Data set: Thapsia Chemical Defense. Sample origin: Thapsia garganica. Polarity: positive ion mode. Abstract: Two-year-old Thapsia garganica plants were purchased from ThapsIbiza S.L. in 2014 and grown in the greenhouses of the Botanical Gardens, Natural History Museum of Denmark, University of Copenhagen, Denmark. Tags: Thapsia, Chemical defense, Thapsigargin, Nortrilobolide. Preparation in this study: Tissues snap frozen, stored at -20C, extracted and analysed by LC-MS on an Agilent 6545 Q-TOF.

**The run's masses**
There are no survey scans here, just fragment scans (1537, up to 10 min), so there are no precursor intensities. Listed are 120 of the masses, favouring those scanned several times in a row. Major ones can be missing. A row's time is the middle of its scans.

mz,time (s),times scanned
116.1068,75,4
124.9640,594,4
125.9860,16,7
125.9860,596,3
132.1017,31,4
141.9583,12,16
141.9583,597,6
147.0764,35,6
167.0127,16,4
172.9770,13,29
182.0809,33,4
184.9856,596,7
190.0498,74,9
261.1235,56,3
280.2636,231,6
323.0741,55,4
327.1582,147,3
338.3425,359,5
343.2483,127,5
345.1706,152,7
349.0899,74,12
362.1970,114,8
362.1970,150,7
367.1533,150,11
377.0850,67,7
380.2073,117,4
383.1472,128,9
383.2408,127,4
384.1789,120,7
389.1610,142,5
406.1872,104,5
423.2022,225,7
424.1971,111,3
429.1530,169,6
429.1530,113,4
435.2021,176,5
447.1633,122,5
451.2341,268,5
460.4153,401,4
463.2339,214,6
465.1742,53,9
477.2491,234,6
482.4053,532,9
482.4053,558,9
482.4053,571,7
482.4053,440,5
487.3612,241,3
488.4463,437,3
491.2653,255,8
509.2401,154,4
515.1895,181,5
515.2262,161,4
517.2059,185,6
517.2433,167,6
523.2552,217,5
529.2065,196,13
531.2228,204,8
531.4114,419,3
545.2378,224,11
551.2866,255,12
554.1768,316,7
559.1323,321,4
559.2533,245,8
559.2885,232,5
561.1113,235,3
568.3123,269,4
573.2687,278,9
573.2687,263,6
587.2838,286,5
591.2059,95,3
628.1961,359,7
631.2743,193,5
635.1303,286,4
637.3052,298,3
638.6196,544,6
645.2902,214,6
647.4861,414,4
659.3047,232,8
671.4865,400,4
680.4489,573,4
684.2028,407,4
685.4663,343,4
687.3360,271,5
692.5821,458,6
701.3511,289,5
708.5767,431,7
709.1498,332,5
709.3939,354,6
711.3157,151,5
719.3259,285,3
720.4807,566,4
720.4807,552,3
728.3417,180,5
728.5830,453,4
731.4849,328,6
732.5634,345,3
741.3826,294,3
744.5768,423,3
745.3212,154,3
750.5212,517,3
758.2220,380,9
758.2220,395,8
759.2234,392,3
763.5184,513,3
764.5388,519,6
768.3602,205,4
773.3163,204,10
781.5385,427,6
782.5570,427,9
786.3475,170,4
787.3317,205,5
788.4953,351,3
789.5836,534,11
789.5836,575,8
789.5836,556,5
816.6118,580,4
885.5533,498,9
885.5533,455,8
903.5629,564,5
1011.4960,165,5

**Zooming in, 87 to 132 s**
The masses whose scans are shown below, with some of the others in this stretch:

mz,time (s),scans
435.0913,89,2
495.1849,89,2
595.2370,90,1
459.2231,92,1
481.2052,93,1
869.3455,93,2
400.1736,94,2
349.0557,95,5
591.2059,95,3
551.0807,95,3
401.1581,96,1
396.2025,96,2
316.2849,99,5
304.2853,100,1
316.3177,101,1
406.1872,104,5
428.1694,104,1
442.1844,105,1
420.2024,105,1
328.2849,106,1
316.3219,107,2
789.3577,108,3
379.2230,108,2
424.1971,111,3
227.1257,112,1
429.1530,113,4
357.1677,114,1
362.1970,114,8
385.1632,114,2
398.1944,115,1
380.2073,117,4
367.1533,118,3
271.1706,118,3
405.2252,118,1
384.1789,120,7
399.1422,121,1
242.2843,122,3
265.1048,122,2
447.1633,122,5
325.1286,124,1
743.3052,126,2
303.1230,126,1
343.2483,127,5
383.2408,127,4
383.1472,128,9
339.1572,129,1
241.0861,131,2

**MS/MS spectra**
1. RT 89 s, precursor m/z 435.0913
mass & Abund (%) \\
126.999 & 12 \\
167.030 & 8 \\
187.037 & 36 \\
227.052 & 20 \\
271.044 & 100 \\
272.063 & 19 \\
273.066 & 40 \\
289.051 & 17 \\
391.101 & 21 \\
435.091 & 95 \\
Ion C18H20NaO11+, likely [M+Na]+ of C18H20O11; structure open.
Peak assignments: 435.091 = C18H20NaO11+ precursor; 391.101 = C17H20NaO9+ (loss of CO2); 289.051 = C9H14NaO9+; 227.052 = C8H12NaO6+; 167.030 = C6H8NaO4+; 126.999 = C3H4NaO4+

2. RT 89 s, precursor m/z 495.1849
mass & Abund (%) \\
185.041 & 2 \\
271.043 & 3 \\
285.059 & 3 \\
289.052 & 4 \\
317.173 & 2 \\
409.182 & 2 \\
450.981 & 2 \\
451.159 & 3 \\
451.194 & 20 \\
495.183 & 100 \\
Ion formula probably C22H32NaO11+.
Peak assignments: 495.183 = C22H32NaO11+ precursor; 451.194 = C21H32NaO9+ (loss of CO2); 409.182 = C19H30NaO8+ (loss of C3H2O3); 289.052 = C9H14NaO9+; 185.041 = C6H10NaO5+

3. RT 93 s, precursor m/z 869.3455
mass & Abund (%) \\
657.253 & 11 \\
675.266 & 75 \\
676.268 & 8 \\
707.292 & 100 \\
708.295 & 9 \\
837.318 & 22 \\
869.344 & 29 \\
Ion C42H53N4O16+, likely [M+H]+ of C42H52N4O16; structure open.
Peak assignments: 869.344 = C42H53N4O16+ precursor; 837.318 = C41H49N4O15+ (loss of CH4O); 707.292 = C36H43N4O11+

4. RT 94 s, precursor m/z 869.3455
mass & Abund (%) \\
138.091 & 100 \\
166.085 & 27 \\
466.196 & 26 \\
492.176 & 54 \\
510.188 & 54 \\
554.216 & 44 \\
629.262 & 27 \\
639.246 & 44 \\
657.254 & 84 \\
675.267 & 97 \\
Ion C42H53N4O16+, likely [M+H]+ of C42H52N4O16; structure open.
Peak assignments: 492.176 = C26H26N3O7+; 466.196 = C25H28N3O6+; 166.085 = C9H12NO2+; 138.091 = C8H12NO+

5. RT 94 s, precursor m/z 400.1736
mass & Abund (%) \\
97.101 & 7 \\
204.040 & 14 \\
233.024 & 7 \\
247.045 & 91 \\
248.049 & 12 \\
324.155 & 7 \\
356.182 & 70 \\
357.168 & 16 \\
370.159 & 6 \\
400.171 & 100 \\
Candidate ion formulas, none certain: C15H31NO9P+, score 0.33. Neutral losses: HNCO to 357.168, CO2 to 356.182. Small ions: 97.101 C7H13+.

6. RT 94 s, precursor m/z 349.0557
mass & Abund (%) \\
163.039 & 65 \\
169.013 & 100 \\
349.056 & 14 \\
Ion C16H13O9+, likely [M+H]+ of C16H12O9; structure open.
Peak assignments: 349.056 = C16H13O9+ precursor; 169.013 = C7H5O5+; 163.039 = C9H7O3+

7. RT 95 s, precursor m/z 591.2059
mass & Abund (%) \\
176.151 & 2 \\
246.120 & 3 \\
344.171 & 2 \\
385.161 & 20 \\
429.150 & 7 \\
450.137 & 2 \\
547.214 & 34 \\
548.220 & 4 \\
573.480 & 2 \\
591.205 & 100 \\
Ion formula probably C27H36NaO13+. This ion alone may not settle the call.
Peak assignments: 591.205 = C27H36NaO13+ precursor; 547.214 = C26H36NaO11+ (loss of CO2); 429.150 = C21H26NaO8+; 385.161 = C20H26NaO6+

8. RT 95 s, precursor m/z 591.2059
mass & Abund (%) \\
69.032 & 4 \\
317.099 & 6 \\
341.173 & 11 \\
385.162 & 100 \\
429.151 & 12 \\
Ion formula probably C27H36NaO13+. This ion alone may not settle the call.
Peak assignments: 429.151 = C21H26NaO8+

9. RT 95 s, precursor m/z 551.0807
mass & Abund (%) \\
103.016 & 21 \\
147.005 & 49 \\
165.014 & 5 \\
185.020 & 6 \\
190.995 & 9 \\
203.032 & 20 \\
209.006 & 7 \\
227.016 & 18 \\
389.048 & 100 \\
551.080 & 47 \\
Tentatively O=C(C=Cc1ccc(O)c(O)c1)OC1C=C(C(=O)O)OC(C(=O)O)C1OC(=O)C=Cc1ccc(O)c(O)c1 or a related isomer (C25H20O13, [M+Na]+).
Peak assignments: 551.080 = C25H20NaO13+ precursor; 227.016 = C7H8NaO7+; 209.006 = C7H6NaO6+; 203.032 = C9H8NaO4+; 190.995 = C7H4NaO5+; 185.020 = C9H6NaO3+; 147.005 = C6H4NaO3+; 103.016 = C5H4NaO+
Possible structures for C25H20O13 [M+Na]+ (probability): 0.33 O=C(C=Cc1ccc(O)c(O)c1)OC1C=C(C(=O)O)OC(C(=O)O)C1OC(=O)C=Cc1ccc(O)c(O)c1; 0.67 none of these

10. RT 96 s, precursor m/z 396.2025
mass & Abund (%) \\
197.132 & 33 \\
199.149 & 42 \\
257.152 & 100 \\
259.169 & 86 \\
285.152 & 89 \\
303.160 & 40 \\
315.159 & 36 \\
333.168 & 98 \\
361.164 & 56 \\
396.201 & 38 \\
Ion formula probably C20H30NO7+.
Peak assignments: 396.201 = C20H30NO7+ precursor; 361.164 = C20H25O6+ (loss of H2O + NH3); 333.168 = C19H25O5+ (loss of CH5NO2); 315.159 = C19H23O4+; 303.160 = C18H23O4+ (loss of C2H7NO3); 259.169 = C17H23O2+; 257.152 = C17H21O2+; 199.149 = C15H19+; 197.132 = C15H17+

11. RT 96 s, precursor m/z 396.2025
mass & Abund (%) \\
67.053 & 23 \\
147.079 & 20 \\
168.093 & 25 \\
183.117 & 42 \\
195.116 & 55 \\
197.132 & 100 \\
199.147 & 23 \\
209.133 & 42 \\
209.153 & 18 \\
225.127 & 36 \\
Ion C20H30NO7+, likely [M+NH4]+ of C20H26O7; structure open.
Peak assignments: 209.153 = C13H21O2+; 209.133 = C16H17+; 199.147 = C15H19+; 197.132 = C15H17+; 195.116 = C15H15+; 183.117 = C14H15+; 168.093 = C13H12+•; 147.079 = C10H11O+
Possible structures for C20H26O7 [M+NH4]+ (probability): 0.08 COC(=O)CC1OC(=O)C=C2C3(C)CCCC(C)(C(C)=O)C3C(O)C3OC213; 0.04 COC(=O)C1C2C3(CC(O)C(O)C2(C)C(=O)O3)C2CCC3(C)CC12CC3=O; 0.88 none of these

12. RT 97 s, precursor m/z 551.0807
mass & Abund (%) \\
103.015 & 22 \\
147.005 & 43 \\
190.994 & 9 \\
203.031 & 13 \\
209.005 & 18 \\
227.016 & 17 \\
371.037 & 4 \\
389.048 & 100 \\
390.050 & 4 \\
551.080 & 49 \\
Tentatively O=C(C=Cc1ccc(O)c(O)c1)OC1C=C(C(=O)O)OC(C(=O)O)C1OC(=O)C=Cc1ccc(O)c(O)c1 or a related isomer (C25H20O13, [M+Na]+).
Peak assignments: 551.080 = C25H20NaO13+ precursor; 227.016 = C7H8NaO7+; 209.005 = C7H6NaO6+; 203.031 = C9H8NaO4+; 190.994 = C7H4NaO5+; 147.005 = C6H4NaO3+; 103.015 = C5H4NaO+
Possible structures for C25H20O13 [M+Na]+ (probability): 0.33 O=C(C=Cc1ccc(O)c(O)c1)OC1C=C(C(=O)O)OC(C(=O)O)C1OC(=O)C=Cc1ccc(O)c(O)c1; 0.67 none of these

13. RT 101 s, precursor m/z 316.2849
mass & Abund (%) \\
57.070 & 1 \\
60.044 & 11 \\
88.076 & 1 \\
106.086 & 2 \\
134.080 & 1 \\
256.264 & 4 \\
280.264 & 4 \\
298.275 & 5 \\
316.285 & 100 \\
Ion C18H38NO3+, likely [M+H]+ of C18H37NO3; structure open.
Peak assignments: 316.285 = C18H38NO3+ precursor; 298.275 = C18H36NO2+ (loss of H2O); 280.264 = C18H34NO+ (loss of 2 H2O); 256.264 = C16H34NO+ (loss of C2H4O2); 134.080 = C5H12NO3+; 106.086 = C4H12NO2+; 88.076 = C4H10NO+; 60.044 = C2H6NO+; 57.070 = C4H9+
Possible structures for C18H37NO3 [M+H]+ (probability): 0.10 2-(hydroxymethyl)-5-tridecylpyrrolidine-3,4-diol, CCCCCCCCCCCCCC1NC(CO)C(O)C1O; 0.90 none of these

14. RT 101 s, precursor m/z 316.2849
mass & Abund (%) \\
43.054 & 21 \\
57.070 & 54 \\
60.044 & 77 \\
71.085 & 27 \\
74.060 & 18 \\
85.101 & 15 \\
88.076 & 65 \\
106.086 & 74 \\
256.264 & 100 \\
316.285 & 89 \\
Ion C18H38NO3+, likely [M+H]+ of C18H37NO3; structure open.
Peak assignments: 316.285 = C18H38NO3+ precursor; 256.264 = C16H34NO+ (loss of C2H4O2); 106.086 = C4H12NO2+; 88.076 = C4H10NO+; 85.101 = C6H13+; 74.060 = C3H8NO+; 71.085 = C5H11+; 60.044 = C2H6NO+; 57.070 = C4H9+; 43.054 = C3H7+

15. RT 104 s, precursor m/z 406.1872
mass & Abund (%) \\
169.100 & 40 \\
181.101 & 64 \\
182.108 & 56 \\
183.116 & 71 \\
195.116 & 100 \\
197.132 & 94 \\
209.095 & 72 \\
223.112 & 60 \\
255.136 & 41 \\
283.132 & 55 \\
Reads as calcium adduct ion (CaC17H34O8+).

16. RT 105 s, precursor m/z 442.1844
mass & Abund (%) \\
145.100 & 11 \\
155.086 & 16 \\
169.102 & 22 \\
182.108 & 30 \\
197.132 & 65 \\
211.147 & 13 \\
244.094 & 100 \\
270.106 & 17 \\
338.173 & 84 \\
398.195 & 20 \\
The ion is C22H29NNaO7+. This ion alone may not settle the call.
Peak assignments: 398.195 = C21H29NNaO5+ (loss of CO2); 244.094 = C12H15NNaO3+; 211.147 = C16H19+; 197.132 = C15H17+; 182.108 = C14H14+•; 169.102 = C13H13+; 155.086 = C12H11+; 145.100 = C11H13+

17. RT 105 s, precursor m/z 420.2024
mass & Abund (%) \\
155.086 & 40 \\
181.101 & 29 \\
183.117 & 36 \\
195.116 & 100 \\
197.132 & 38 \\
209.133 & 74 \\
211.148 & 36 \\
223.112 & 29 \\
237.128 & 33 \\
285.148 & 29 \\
Ion C22H30NO7+, likely [M+NH4]+ of C22H26O7; structure open.
Peak assignments: 285.148 = C18H21O3+; 237.128 = C17H17O+; 223.112 = C16H15O+; 211.148 = C16H19+; 209.133 = C16H17+; 197.132 = C15H17+; 195.116 = C15H15+; 183.117 = C14H15+; 181.101 = C14H13+; 155.086 = C12H11+
Possible structures for C22H26O7 [M+NH4]+ (probability): 0.06 C=C1CC23CC1CCC2C12OC(=O)C(C)(C4OC4C1OC(C)=O)C2C3C(=O)OC; 0.06 C=C1CC23CC1(OC(C)=O)CCC2C12CCC(=O)C(C)(C(=O)O1)C2C3C(=O)OC; 0.88 none of these

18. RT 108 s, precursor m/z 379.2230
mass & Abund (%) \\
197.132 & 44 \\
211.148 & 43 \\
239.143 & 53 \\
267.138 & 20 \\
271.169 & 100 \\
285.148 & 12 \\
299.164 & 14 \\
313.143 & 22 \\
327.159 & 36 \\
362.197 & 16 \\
Ion formula probably C20H31N2O5+.
Peak assignments: 362.197 = C20H28NO5+ (loss of NH3); 299.164 = C19H23O3+; 285.148 = C18H21O3+; 271.169 = C18H23O2+; 267.138 = C18H19O2+; 239.143 = C17H19O+; 211.148 = C16H19+; 197.132 = C15H17+

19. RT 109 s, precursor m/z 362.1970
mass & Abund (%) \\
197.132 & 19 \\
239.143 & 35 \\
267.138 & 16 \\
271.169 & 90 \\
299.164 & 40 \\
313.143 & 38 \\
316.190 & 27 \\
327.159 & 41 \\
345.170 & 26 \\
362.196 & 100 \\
The ion is C20H28NO5+.
Peak assignments: 362.196 = C20H28NO5+ precursor; 345.170 = C20H25O5+ (loss of NH3); 327.159 = C20H23O4+ (loss of H2O + NH3); 316.190 = C19H26NO3+ (loss of CH2O2); 313.143 = C19H21O4+; 299.164 = C19H23O3+ (loss of CH5NO2); 271.169 = C18H23O2+ (loss of C2H5NO3); 267.138 = C18H19O2+; 239.143 = C17H19O+; 197.132 = C15H17+

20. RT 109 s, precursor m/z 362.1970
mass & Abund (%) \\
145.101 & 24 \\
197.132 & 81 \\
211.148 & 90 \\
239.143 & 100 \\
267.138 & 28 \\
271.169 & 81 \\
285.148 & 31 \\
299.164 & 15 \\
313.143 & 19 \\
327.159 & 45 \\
The ion is C20H28NO5+.
Peak assignments: 327.159 = C20H23O4+ (loss of H2O + NH3); 313.143 = C19H21O4+; 299.164 = C19H23O3+ (loss of CH5NO2); 285.148 = C18H21O3+ (loss of C2H7NO2); 271.169 = C18H23O2+ (loss of C2H5NO3); 267.138 = C18H19O2+; 239.143 = C17H19O+; 211.148 = C16H19+; 197.132 = C15H17+; 145.101 = C11H13+

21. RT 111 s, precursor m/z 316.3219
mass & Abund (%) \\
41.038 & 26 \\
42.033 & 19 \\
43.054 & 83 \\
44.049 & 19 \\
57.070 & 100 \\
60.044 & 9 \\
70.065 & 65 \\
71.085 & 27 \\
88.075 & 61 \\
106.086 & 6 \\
Ion C19H42NO2+, likely [M+H]+ of C19H41NO2; structure open. Likely class: Organonitrogen compounds.
Peak assignments: 106.086 = C4H12NO2+; 88.075 = C4H10NO+; 71.085 = C5H11+; 70.065 = C4H8N+; 60.044 = C2H6NO+; 57.070 = C4H9+; 44.049 = C2H6N+; 43.054 = C3H7+; 42.033 = C2H4N+; 41.038 = C3H5+
Possible structures for C19H41NO2 [M+H]+ (probability): 0.44 2-[2-hydroxyethyl(pentadecyl)amino]ethanol, CCCCCCCCCCCCCCCN(CCO)CCO; 0.04 2-[2-hydroxyethyl(13-methyltetradecyl)amino]ethanol, CC(C)CCCCCCCCCCCCN(CCO)CCO; 0.52 none of these

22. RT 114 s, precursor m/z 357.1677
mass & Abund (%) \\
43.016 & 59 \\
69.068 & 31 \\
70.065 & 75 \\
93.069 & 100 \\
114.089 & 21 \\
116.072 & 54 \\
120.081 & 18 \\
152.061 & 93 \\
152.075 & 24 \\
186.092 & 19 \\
Small ions: 120.081 C8H10N+, 70.065 C4H8N+.

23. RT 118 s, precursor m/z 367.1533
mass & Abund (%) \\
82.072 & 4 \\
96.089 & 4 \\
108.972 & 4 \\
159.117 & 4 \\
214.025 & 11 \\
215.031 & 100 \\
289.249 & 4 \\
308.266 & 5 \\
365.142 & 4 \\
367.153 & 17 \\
Ion C20H24NaO5+, likely [M+Na]+ of C20H24O5; structure open. This scan alone may not settle the call.
Peak assignments: 367.153 = C20H24NaO5+ precursor; 215.031 = C10H8NaO4+; 159.117 = C12H15+

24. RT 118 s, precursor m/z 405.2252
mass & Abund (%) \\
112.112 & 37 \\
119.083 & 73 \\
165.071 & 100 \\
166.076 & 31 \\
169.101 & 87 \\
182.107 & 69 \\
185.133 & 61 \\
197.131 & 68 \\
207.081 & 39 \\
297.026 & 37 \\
Small ions: 169.101 C13H13+, 112.112 C7H14N+.

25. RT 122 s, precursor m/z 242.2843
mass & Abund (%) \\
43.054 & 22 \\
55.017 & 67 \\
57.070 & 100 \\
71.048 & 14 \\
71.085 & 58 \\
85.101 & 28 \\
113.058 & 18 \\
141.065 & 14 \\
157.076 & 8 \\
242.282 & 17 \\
The ion is C16H36N+.
Peak assignments: 242.282 = C16H36N+ precursor; 85.101 = C6H13+; 71.085 = C5H11+; 57.070 = C4H9+; 43.054 = C3H7+

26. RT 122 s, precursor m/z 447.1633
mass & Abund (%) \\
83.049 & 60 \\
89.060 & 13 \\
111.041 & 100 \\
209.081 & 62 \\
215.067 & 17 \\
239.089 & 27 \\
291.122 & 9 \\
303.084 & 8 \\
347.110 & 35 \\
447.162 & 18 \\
Ion C21H28NaO9+, likely [M+Na]+ of C21H28O9; structure open.
Peak assignments: 447.162 = C21H28NaO9+ precursor; 291.122 = C16H19O5+; 239.089 = C10H16NaO5+; 215.067 = C11H12NaO3+; 209.081 = C11H13O4+; 111.041 = C4H8NaO2+; 89.060 = C4H9O2+; 83.049 = C5H7O+
Possible structures for C21H28O9 [M+Na]+ (probability): 0.16 CC=C(C)C(=O)OC(c1cc(OC)c2c(c1)OCO2)C(C)OC(=O)C(C)(O)C(C)O (in silico); 0.84 none of these

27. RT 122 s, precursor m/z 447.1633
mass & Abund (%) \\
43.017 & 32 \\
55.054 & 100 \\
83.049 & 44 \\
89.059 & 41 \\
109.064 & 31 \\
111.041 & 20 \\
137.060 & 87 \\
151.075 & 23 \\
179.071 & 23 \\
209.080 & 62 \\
Ion C21H28NaO9+, likely [M+Na]+ of C21H28O9; structure open.
Peak assignments: 209.080 = C11H13O4+; 179.071 = C10H11O3+; 151.075 = C9H11O2+; 137.060 = C8H9O2+; 111.041 = C4H8NaO2+; 109.064 = C7H9O+; 89.059 = C4H9O2+; 83.049 = C5H7O+; 55.054 = C4H7+; 43.017 = C2H3O+

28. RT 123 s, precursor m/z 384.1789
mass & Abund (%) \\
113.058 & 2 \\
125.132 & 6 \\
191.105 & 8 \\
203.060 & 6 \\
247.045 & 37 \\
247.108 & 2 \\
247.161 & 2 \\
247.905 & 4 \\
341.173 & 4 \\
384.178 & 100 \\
Ion formula probably C20H27NNaO5+. This scan alone may not settle the call.
Peak assignments: 384.178 = C20H27NNaO5+ precursor; 341.173 = C19H26NaO4+ (loss of HNCO); 247.108 = C16H16NaO+; 125.132 = C9H17+; 113.058 = C6H9O2+

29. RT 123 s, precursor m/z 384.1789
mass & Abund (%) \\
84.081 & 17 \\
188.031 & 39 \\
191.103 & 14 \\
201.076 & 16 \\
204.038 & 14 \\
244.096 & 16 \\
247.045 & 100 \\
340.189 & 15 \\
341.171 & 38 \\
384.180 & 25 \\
Ion formula probably C20H27NNaO5+. This scan alone may not settle the call.
Peak assignments: 384.180 = C20H27NNaO5+ precursor; 341.171 = C19H26NaO4+ (loss of HNCO); 340.189 = C19H27NNaO3+ (loss of CO2); 247.045 = C10H10NNaO5+•; 244.096 = C14H14NO3+; 204.038 = C9H9NaO4+•; 201.076 = C9H13O5+; 191.103 = C10H16NaO2+; 188.031 = C8H7NNaO3+; 84.081 = C5H10N+

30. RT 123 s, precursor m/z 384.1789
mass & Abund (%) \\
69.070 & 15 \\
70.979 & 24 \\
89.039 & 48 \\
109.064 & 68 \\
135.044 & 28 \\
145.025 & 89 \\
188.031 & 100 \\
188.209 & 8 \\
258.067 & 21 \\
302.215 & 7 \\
Ion formula probably C20H27NNaO5+. This scan alone may not settle the call.
Peak assignments: 188.031 = C8H7NNaO3+; 145.025 = C7H6NaO2+; 135.044 = C8H7O2+; 109.064 = C7H9O+; 89.039 = C7H5+; 69.070 = C5H9+

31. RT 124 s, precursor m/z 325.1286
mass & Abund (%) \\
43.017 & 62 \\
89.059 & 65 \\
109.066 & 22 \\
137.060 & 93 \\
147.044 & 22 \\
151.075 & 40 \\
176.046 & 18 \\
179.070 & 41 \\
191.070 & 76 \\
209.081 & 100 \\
Ion C16H21O7+, likely [M+H]+ of C16H20O7; structure open.
Peak assignments: 209.081 = C11H13O4+; 191.070 = C11H11O3+; 179.070 = C10H11O3+; 176.046 = C10H8O3+•; 151.075 = C9H11O2+; 147.044 = C9H7O2+; 137.060 = C8H9O2+; 89.059 = C4H9O2+; 43.017 = C2H3O+
Possible structures for C16H20O7 [M+H]+ (probability): 0.13 COc1cc(C(O)C(C)OC(=O)C2(C)OC2C)cc2c1OCO2 (in silico); 0.87 none of these

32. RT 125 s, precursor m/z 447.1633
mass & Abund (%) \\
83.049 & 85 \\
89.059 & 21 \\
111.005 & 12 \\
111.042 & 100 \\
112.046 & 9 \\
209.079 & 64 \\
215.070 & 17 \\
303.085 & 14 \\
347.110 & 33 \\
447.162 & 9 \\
Ion C21H28NaO9+, likely [M+Na]+ of C21H28O9; structure open.
Peak assignments: 447.162 = C21H28NaO9+ precursor; 215.070 = C13H11O3+; 111.042 = C4H8NaO2+; 111.005 = C3H4NaO3+; 89.059 = C4H9O2+; 83.049 = C5H7O+
Possible structures for C21H28O9 [M+Na]+ (probability): 0.16 CC=C(C)C(=O)OC(c1cc(OC)c2c(c1)OCO2)C(C)OC(=O)C(C)(O)C(C)O (in silico); 0.84 none of these

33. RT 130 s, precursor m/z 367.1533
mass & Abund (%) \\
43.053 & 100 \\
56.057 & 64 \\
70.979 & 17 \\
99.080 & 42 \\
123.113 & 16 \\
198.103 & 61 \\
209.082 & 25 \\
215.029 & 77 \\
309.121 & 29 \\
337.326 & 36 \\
Ion formula probably C20H24NaO5+. This scan alone may not settle the call. Much of the strong signal is not assigned to this ion.

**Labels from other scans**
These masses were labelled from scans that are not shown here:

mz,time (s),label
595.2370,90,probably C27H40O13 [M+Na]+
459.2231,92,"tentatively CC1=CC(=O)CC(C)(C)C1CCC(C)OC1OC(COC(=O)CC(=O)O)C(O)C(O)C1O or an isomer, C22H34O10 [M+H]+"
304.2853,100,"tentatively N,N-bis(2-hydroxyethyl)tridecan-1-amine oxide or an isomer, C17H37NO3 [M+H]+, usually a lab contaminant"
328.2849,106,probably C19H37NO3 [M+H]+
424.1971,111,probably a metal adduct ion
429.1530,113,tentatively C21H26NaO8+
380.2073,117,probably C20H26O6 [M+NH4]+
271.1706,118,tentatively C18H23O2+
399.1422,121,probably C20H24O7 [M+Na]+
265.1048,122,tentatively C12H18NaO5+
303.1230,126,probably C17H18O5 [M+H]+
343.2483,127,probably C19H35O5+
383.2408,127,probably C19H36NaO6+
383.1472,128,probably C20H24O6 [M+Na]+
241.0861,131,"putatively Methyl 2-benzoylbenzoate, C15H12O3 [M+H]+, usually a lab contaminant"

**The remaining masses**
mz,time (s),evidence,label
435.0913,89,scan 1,probably C18H20O11 [M+Na]+
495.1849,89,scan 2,tentatively C22H32NaO11+
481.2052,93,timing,probably [M+Na]+ of the molecule that gives 459.2231 (C22H34O10)
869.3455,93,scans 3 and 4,probably C42H52N4O16 [M+H]+
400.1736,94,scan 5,no label
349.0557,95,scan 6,probably C16H12O9 [M+H]+
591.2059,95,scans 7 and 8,tentatively C27H36NaO13+
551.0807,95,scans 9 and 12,"tentatively O=C(C=Cc1ccc(O)c(O)c1)OC1C=C(C(=O)O)OC(C(=O)O)C1OC(=O)C=Cc1ccc(O)c(O)c1 or an isomer, C25H20O13 [M+Na]+"
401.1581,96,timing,probably [M+Na]+ of the molecule that gives 396.2025 (C20H26O7)
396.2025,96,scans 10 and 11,probably C20H26O7 [M+NH4]+
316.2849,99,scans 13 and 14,probably C18H37NO3 [M+H]+
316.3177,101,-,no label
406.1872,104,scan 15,probably a calcium adduct ion
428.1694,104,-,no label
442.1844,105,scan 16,probably C22H29NNaO7+
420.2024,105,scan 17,probably C22H26O7 [M+NH4]+
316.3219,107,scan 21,probably C19H41NO2 [M+H]+
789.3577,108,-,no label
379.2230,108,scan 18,tentatively C20H31N2O5+
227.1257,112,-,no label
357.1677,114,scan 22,no label
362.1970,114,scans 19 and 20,C20H28NO5+
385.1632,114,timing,probably [M+Na]+ of the molecule that gives 380.2073 (C20H26O6)
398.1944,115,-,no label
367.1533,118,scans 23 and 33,probably C20H24O5 [M+Na]+
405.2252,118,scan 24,no label
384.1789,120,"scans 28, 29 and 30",tentatively C20H27NNaO5+
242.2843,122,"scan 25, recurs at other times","C16H36N+ (perhaps background, or a peak's tail)"
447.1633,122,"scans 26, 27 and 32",probably C21H28O9 [M+Na]+
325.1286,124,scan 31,probably C16H20O7 [M+H]+
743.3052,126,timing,probably [2M+Na]+ of the molecule that gives 383.1472 (C20H24O6)
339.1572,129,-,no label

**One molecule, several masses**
- At 92 s, 2 masses probably come from one molecule, tentatively CC1=CC(=O)CC(C)(C)C1CCC(C)OC1OC(COC(=O)CC(=O)O)C(O)C(O)C1O or an isomer (C22H34O10): 459.2231 [M+H]+ and 481.2052 [M+Na]+.
- At 96 s, 2 masses probably come from one molecule, C20H26O7: 396.2025 [M+NH4]+ and 401.1581 [M+Na]+.
- At 117 s, 2 masses probably come from one molecule, C20H26O6: 380.2073 [M+NH4]+ and 385.1632 [M+Na]+.
- At 128 s, 2 masses probably come from one molecule, C20H24O6: 383.1472 [M+Na]+ and 743.3052 [2M+Na]+.